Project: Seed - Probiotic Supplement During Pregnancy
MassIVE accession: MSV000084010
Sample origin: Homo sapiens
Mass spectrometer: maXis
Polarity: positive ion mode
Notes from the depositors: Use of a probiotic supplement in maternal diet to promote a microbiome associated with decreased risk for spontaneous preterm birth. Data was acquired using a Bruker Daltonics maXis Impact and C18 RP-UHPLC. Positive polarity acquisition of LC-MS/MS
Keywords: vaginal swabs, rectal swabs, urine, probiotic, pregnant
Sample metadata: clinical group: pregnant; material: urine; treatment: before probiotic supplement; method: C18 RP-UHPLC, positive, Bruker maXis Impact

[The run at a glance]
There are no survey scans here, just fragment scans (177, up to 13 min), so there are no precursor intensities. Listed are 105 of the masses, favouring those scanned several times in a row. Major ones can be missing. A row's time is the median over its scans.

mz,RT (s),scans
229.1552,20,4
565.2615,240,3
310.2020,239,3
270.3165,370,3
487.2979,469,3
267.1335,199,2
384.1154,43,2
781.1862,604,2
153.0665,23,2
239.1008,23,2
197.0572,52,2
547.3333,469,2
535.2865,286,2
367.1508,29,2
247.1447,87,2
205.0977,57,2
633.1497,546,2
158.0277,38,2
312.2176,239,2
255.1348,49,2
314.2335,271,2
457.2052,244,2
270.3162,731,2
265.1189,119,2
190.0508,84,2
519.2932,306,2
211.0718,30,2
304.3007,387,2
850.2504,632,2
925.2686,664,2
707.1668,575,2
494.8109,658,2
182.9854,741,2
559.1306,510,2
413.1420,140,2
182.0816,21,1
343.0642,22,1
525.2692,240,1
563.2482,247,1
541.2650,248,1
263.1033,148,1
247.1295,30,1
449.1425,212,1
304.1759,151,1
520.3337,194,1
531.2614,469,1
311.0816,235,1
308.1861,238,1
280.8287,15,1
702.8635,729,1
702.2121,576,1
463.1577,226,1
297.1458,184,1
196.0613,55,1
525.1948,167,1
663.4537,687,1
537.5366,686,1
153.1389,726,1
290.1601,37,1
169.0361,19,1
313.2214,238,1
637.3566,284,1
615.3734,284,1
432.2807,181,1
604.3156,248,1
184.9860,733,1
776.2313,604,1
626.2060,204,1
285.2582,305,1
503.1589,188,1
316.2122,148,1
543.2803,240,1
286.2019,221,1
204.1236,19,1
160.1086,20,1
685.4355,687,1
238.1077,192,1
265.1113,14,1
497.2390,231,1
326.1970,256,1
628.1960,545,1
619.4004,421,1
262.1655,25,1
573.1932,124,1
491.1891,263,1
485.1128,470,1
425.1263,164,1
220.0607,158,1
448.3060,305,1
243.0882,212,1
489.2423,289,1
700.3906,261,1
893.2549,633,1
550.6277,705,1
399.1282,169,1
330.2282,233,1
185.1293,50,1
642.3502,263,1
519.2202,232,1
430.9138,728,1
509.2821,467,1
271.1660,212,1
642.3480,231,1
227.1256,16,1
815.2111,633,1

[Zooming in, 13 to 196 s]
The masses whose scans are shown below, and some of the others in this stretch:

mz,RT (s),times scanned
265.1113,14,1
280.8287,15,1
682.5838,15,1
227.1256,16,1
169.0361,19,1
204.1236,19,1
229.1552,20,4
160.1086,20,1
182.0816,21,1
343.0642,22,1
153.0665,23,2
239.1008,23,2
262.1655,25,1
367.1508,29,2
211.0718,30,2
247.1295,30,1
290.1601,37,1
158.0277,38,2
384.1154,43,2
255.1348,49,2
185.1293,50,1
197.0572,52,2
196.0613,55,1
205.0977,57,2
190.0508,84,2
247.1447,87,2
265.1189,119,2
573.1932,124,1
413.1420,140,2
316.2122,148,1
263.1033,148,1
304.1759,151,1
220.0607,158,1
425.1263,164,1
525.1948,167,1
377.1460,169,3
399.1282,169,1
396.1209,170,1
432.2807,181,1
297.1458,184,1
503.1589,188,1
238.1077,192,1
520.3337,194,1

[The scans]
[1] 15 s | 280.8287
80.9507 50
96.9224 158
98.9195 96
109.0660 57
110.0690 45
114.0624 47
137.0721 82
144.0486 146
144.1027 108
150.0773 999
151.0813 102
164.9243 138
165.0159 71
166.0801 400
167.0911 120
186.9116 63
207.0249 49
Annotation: No formula scored well. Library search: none.

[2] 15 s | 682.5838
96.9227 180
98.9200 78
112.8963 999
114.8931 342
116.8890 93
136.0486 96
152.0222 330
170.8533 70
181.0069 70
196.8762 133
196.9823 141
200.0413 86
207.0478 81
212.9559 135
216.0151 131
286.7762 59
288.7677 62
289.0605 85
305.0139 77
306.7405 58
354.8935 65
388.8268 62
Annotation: Likely inorganic or metal-containing ion.

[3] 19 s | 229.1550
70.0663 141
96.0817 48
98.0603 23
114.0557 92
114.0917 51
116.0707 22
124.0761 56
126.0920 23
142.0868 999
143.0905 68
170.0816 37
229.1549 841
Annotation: [M]+ of C11H21N2O3; best candidate, uncertain: Tmap, CC(C(=O)N1CCCC1C(=O)[O-])[N+](C)(C)C.
Ranked candidates:
  68% Tmap, CC(C(=O)N1CCCC1C(=O)[O-])[N+](C)(C)C as [M]+
  3% C[N+](C)(C)CCC(=O)N1CCCC1C(=O)O as [M]+ (in silico)
  29% not listed
Annotated peaks:
  m/z 70.0663 C4H8N+
  m/z 96.0817 C6H10N+
  m/z 114.0557 C5H8NO2+
  m/z 114.0917 C6H12NO+
  m/z 124.0761 C7H10NO+
  m/z 142.0868 C7H12NO2+ (C4H9NO lost)
  m/z 229.1549 precursor

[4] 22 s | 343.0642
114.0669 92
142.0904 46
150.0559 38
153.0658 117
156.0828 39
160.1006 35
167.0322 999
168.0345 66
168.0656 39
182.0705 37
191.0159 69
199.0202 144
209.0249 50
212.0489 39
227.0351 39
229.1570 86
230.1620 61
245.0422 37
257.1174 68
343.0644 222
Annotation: Precursor loses C6H8O6 to 167.0322. Fragments with one fitting formula: 114.0669 C4H8N3O+. No formula scored well. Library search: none.

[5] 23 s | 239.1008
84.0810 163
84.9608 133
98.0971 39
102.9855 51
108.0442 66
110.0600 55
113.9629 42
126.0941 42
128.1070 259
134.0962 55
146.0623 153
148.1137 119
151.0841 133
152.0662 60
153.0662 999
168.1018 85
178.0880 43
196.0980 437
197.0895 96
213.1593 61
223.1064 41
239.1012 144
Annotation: Ion C9H16N2NaO4+, likely [M+Na]+ of C9H16N2O4; structure open. A better scan would help confirm this.
Ranked candidates for C9H16N2O4 [M+Na]+:
  16% N-acetyltheanine, CCNC(=O)CCC(NC(C)=O)C(=O)O
  84% not listed
Annotated peaks:
  m/z 84.0810 C5H10N+
  m/z 108.0442 C6H6NO+
  m/z 110.0600 C6H8NO+
  m/z 128.1070 C7H14NO+
  m/z 151.0841 C6H12N2NaO+ (C3H4O3 lost)
  m/z 153.0662 C7H9N2O2+
  m/z 239.1012 precursor

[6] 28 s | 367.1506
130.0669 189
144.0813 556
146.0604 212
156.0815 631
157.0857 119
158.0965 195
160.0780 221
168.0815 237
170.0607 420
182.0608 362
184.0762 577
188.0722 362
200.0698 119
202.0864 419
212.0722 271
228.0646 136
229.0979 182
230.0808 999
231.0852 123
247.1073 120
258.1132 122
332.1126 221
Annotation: The ion at 184.0762 would be the monomer if this is a proton-bound dimer. Fragments with one fitting formula: 156.0815 C11H10N+, 144.0813 C10H10N+. No formula scored well. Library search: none.

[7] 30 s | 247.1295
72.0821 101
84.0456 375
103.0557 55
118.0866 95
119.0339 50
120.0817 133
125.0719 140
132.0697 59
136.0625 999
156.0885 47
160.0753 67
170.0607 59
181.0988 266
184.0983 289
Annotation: Ion C10H19N2O5+, likely [M+H]+ of C10H18N2O5; structure open.
Ranked candidates for C10H18N2O5 [M+H]+:
  27% gamma-glutamylvaline, CC(C)C(NC(=O)CCC(N)C(=O)O)C(=O)O
  7% 2-amino-5-[[(1S)-1-carboxybutyl]amino]-5-oxopentanoic acid, CCCC(NC(=O)CCC(N)C(=O)O)C(=O)O
  66% not listed
Annotated peaks:
  m/z 72.0821 C4H10N+
  m/z 84.0456 C4H6NO+
  m/z 103.0557 C8H7+
  m/z 118.0866 C5H12NO2+
  m/z 119.0339 C4H7O4+
  m/z 120.0817 C8H10N+
  m/z 125.0719 C6H9N2O+
  m/z 181.0988 C9H13N2O2+
  m/z 184.0983 C9H14NO3+ (CH5NO2 lost)

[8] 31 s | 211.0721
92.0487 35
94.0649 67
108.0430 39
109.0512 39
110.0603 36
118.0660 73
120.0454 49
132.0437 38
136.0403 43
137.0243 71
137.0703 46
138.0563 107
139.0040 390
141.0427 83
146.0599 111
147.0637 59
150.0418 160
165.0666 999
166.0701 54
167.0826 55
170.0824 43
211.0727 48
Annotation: Ion C9H11N2O4+, likely [M+H]+ of C9H10N2O4; structure open.
Ranked candidates for C9H10N2O4 [M+H]+:
  23% 2-[(1-methyl-6-oxopyridine-3-carbonyl)amino]acetic acid, Cn1cc(C(=O)NCC(=O)O)ccc1=O
  77% not listed
Annotated peaks:
  m/z 94.0649 C6H8N+
  m/z 118.0660 C8H8N+ (CH3NO4 lost)
  m/z 120.0454 C7H6NO+ (C2H5NO3 lost)
  m/z 136.0403 C7H6NO2+ (C2H5NO2 lost)
  m/z 137.0243 C7H5O3+ (C2H6N2O lost)
  m/z 138.0563 C7H8NO2+ (C2H3NO2 lost)
  m/z 165.0666 C8H9N2O2+ (CH2O2 lost)
  m/z 167.0826 C8H11N2O2+ (CO2 lost)
  m/z 211.0727 precursor

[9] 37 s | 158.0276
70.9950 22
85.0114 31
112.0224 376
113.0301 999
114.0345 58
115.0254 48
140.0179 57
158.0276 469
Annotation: Likely Cc1ncsc1CC(=O)O (C6H7NO2S, [M+H]+).
Ranked candidates for C6H7NO2S [M+H]+:
  74% Cc1ncsc1CC(=O)O
  26% not listed
Annotated peaks:
  m/z 112.0224 C5H6NS+ (CH2O2 lost)
  m/z 140.0179 C6H6NOS+ (H2O lost)
  m/z 158.0276 precursor

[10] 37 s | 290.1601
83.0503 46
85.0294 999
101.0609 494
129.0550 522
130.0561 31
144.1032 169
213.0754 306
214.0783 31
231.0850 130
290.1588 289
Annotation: Tentatively the lipid CAR 6:1;O2 (C13H23NO6, [M+H]+).
Annotated peaks:
  m/z 83.0503 C5H7O+
  m/z 85.0294 C4H5O2+
  m/z 101.0609 C5H9O2+
  m/z 129.0550 C6H9O3+
  m/z 144.1032 C7H14NO2+
  m/z 290.1588 precursor

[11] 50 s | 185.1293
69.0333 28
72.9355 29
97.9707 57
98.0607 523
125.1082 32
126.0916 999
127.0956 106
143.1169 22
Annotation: Likely N-[3-(2-oxopyrrolidin-1-yl)propyl]acetamide, CC(=O)NCCCN1CCCC1=O (C9H16N2O2, [M+H]+). Likely class: Pyrrolidines.
Ranked candidates for C9H16N2O2 [M+H]+:
  76% N-[3-(2-oxopyrrolidin-1-yl)propyl]acetamide, CC(=O)NCCCN1CCCC1=O
  24% not listed
Annotated peaks:
  m/z 98.0607 C5H8NO+ (C4H9NO lost)
  m/z 126.0916 C7H12NO+ (*CCCN1CCCC1=O)

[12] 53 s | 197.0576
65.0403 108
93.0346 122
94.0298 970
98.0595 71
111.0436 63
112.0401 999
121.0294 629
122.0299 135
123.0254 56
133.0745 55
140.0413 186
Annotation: Fragments with one fitting formula: 112.0401 C5H6NO2+, 94.0298 C5H4NO+, 93.0346 C6H5O+. No formula scored well. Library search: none.

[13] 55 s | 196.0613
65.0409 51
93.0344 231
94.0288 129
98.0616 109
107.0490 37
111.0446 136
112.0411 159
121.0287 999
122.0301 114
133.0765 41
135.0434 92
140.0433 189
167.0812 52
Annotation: [M+H]+ of C9H9NO4; best candidate, uncertain: m-Hydroxyhippuric acid, O=C(O)CNC(=O)c1cccc(O)c1.
Ranked candidates for C9H9NO4 [M+H]+:
  52% m-Hydroxyhippuric acid, O=C(O)CNC(=O)c1cccc(O)c1
  6% Salicyluric acid, O=C(O)CNC(=O)c1ccccc1O
  3% 4-Hydroxyhippuric acid, O=C(O)CNC(=O)c1ccc(O)cc1
  39% not listed
Annotated peaks:
  m/z 93.0344 C6H5O+
  m/z 94.0288 C5H4NO+
  m/z 111.0446 C6H7O2+ (C3H3NO2 lost)
  m/z 121.0287 C7H5O2+ (C2H5NO2 lost)

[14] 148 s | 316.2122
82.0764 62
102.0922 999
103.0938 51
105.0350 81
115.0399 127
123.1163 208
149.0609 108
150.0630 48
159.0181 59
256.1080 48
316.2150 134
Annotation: Tentatively the lipid CAR 9:1;O (C16H29NO5, [M+H]+). A better scan would help confirm this.
Annotated peaks:
  m/z 102.0922 C5H12NO+
  m/z 105.0350 C7H5O+
  m/z 115.0399 C5H7O3+
  m/z 149.0609 C9H9O2+
  m/z 316.2150 precursor

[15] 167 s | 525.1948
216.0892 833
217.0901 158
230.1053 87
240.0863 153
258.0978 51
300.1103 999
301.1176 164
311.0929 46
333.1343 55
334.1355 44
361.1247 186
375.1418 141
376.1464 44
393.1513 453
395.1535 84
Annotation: [M+H]+ of C21H28N6O10; best candidate, uncertain: COC(=O)NC(C(=O)OC)C(O)Cc1c(C)nc2n(C)c3c(ncn3C3OC(CO)C(O)C3O)c(=O)n12.
Ranked candidates for C21H28N6O10 [M+H]+:
  57% COC(=O)NC(C(=O)OC)C(O)Cc1c(C)nc2n(C)c3c(ncn3C3OC(CO)C(O)C3O)c(=O)n12
  43% not listed
Annotated peaks:
  m/z 216.0892 C10H10N5O+
  m/z 230.1053 C11H12N5O+
  m/z 240.0863 C9H12N4O4+•
  m/z 258.0978 C11H16NO6+
  m/z 361.1247 C12H19N5O8+•

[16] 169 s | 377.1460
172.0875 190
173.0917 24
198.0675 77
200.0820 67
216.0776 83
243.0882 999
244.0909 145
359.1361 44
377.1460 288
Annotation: [M+H]+, C17H20N4O6, Cc1cc2nc3c(=O)[nH]c(=O)nc-3n(CC(O)C(O)C(O)CO)c2cc1C, Riboflavin [level 2].
Annotated peaks:
  m/z 172.0875 C10H10N3+
  m/z 198.0675 C11H8N3O+
  m/z 200.0820 C11H10N3O+
  m/z 359.1361 C17H19N4O5+ (H2O lost)
  m/z 377.1460 precursor

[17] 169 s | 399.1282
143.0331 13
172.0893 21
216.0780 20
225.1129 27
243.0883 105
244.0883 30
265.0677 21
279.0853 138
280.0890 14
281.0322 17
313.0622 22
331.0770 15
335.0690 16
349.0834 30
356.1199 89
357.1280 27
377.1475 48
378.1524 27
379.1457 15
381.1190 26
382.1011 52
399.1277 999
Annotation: Elutes with scan 16, and the two masses fit one molecule, C17H20N4O6, as [M+H]+ there and [M+Na]+ here. [M+Na]+ of C17H20N4O6; best candidate, uncertain: Riboflavin, Cc1cc2nc3c(=O)[nH]c(=O)nc-3n(CC(O)C(O)C(O)CO)c2cc1C. Likely class: Pteridines and derivatives.
Ranked candidates for C17H20N4O6 [M+Na]+:
  61% Riboflavin, Cc1cc2nc3c(=O)[nH]c(=O)nc-3n(CC(O)C(O)C(O)CO)c2cc1C
  13% Cc1cc2nc(-c3nnco3)c(=O)n(CC(O)C(O)C(O)CO)c2cc1C
  9% Cc1cc(CC(O)C(O)C(O)CO)c2nc3[nH]c(=O)[nH]c(=O)c3nc2c1C
  4% Cc1cc2nc3c(=O)[nH]c(=O)[nH]c3nc2cc1CCC(O)C(O)C(O)CO
  13% not listed
Annotated peaks:
  m/z 172.0893 C12H12O+•
  m/z 216.0780 C11H10N3O2+
  m/z 244.0883 C16H10N3+
  m/z 265.0677 C9H12N3NaO5+•
  m/z 279.0853 C12H16NaO6+
  m/z 381.1190 C17H18N4NaO5+ (H2O lost)
  m/z 399.1277 precursor

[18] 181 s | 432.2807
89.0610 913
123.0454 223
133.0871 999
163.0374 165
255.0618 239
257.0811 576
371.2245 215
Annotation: Best ion formula, uncertain: C18H42NO10+. This ion alone may not settle the call.
Annotated peaks:
  m/z 89.0610 C4H9O2+
  m/z 123.0454 C7H7O2+
  m/z 133.0871 C6H13O3+

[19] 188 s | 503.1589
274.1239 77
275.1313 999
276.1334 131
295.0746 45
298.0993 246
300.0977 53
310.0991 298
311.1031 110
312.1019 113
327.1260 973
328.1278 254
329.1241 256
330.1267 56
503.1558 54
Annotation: [M+H]+ of C25H27ClN2O7; a weak lead is O=C(O)C1OC(Oc2cnc3c(c2)CCc2cc(Cl)ccc2C3=C2CCNCC2)C(O)C(O)C1O or something close to it.
Annotated peaks:
  m/z 274.1239 C19H16NO+
  m/z 275.1313 C19H17NO+•
  m/z 295.0746 C15H16ClO4+
  m/z 298.0993 C15H19ClO4+•
  m/z 310.0991 C16H19ClO4+•
  m/z 312.1019 C15H19ClNO4+
  m/z 503.1558 precursor

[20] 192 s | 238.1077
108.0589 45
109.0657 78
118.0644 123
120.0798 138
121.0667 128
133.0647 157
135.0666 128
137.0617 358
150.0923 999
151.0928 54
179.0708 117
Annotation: Ion C12H16NO4+, likely [M+H]+ of C12H15NO4; structure open. Likely class: Carboxylic acids and derivatives. A better scan would help confirm this.
Ranked candidates for C12H15NO4 [M+H]+:
  6% N-lactoyl-phenylalanine, CC(O)C(=O)NC(Cc1ccccc1)C(=O)O
  4% 2-[(2S)-2-amino-3-phenylpropanoyl]oxypropanoic acid, CC(OC(=O)C(N)Cc1ccccc1)C(=O)O
  90% not listed
Annotated peaks:
  m/z 109.0657 C7H9O+
  m/z 133.0647 C9H9O+
  m/z 135.0666 C5H11O4+
  m/z 150.0923 C9H12NO+ (C3H4O3 lost)
  m/z 179.0708 C10H11O3+ (C2H5NO lost)

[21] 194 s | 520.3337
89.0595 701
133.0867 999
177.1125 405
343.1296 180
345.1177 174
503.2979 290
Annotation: Likely undecaethylene glycol, OCCOCCOCCOCCOCCOCCOCCOCCOCCOCCOCCO (C22H46O12, [M+NH4]+).
Ranked candidates for C22H46O12 [M+NH4]+:
  74% undecaethylene glycol, OCCOCCOCCOCCOCCOCCOCCOCCOCCOCCOCCO
  26% not listed
Annotated peaks:
  m/z 89.0595 C4H9O2+ (*CCOCCO)
  m/z 133.0867 C6H13O3+ (*CCOCCOCCO)
  m/z 177.1125 C8H17O4+ (*CCOCCOCCOCCO)

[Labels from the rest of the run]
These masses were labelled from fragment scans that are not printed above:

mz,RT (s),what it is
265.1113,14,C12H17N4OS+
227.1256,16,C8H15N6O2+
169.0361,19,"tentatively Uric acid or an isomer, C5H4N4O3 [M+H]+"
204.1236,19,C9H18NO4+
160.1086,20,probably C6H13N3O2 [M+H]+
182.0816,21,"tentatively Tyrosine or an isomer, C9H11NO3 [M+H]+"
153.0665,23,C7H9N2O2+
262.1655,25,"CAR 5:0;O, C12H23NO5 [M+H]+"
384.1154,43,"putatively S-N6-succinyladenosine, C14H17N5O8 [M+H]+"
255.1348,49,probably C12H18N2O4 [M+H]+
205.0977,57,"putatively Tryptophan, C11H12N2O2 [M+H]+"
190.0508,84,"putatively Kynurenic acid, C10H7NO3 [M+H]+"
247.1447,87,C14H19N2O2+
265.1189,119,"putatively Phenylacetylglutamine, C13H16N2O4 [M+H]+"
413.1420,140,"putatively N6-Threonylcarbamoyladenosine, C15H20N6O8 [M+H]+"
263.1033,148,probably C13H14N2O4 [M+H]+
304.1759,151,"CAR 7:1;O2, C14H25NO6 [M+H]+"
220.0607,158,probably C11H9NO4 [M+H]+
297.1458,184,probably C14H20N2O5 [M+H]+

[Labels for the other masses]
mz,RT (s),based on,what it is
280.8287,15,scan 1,no label
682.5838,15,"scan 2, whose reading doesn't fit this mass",no label
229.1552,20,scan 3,"tentatively Tmap, C11H21N2O3 [M]+"
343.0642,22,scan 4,no label
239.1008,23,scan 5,probably C9H16N2O4 [M+Na]+
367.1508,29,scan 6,no label
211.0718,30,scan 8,probably C9H10N2O4 [M+H]+
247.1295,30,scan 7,probably C10H18N2O5 [M+H]+
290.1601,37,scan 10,"tentatively CAR 6:1;O2, C13H23NO6 [M+H]+"
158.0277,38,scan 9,"likely Cc1ncsc1CC(=O)O, C6H7NO2S [M+H]+"
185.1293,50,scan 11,"likely N-[3-(2-oxopyrrolidin-1-yl)propyl]acetamide, C9H16N2O2 [M+H]+"
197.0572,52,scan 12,no label
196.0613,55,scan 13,"tentatively m-Hydroxyhippuric acid, C9H9NO4 [M+H]+"
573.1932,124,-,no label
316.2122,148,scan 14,"tentatively CAR 9:1;O, C16H29NO5 [M+H]+"
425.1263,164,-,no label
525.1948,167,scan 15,"tentatively COC(=O)NC(C(=O)OC)C(O)Cc1c(C)nc2n(C)c3c(ncn3C3OC(CO)C(O)C3O)c(=O)n12, C21H28N6O10 [M+H]+"
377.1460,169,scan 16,"putatively Riboflavin, C17H20N4O6 [M+H]+"
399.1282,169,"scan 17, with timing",probably [M+Na]+ of the molecule that gives 377.1460 (putatively Riboflavin)
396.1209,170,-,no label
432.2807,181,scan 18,tentatively C18H42NO10+
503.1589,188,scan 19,"tentatively O=C(O)C1OC(Oc2cnc3c(c2)CCc2cc(Cl)ccc2C3=C2CCNCC2)C(O)C(O)C1O or an isomer, C25H27ClN2O7 [M+H]+"
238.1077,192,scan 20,probably C12H15NO4 [M+H]+
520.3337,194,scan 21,"likely undecaethylene glycol, C22H46O12 [M+NH4]+, usually a lab contaminant"

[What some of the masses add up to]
- At 169 s, 2 masses probably come from one molecule, putatively Riboflavin (C17H20N4O6): 377.1460 [M+H]+ and 399.1282 [M+Na]+.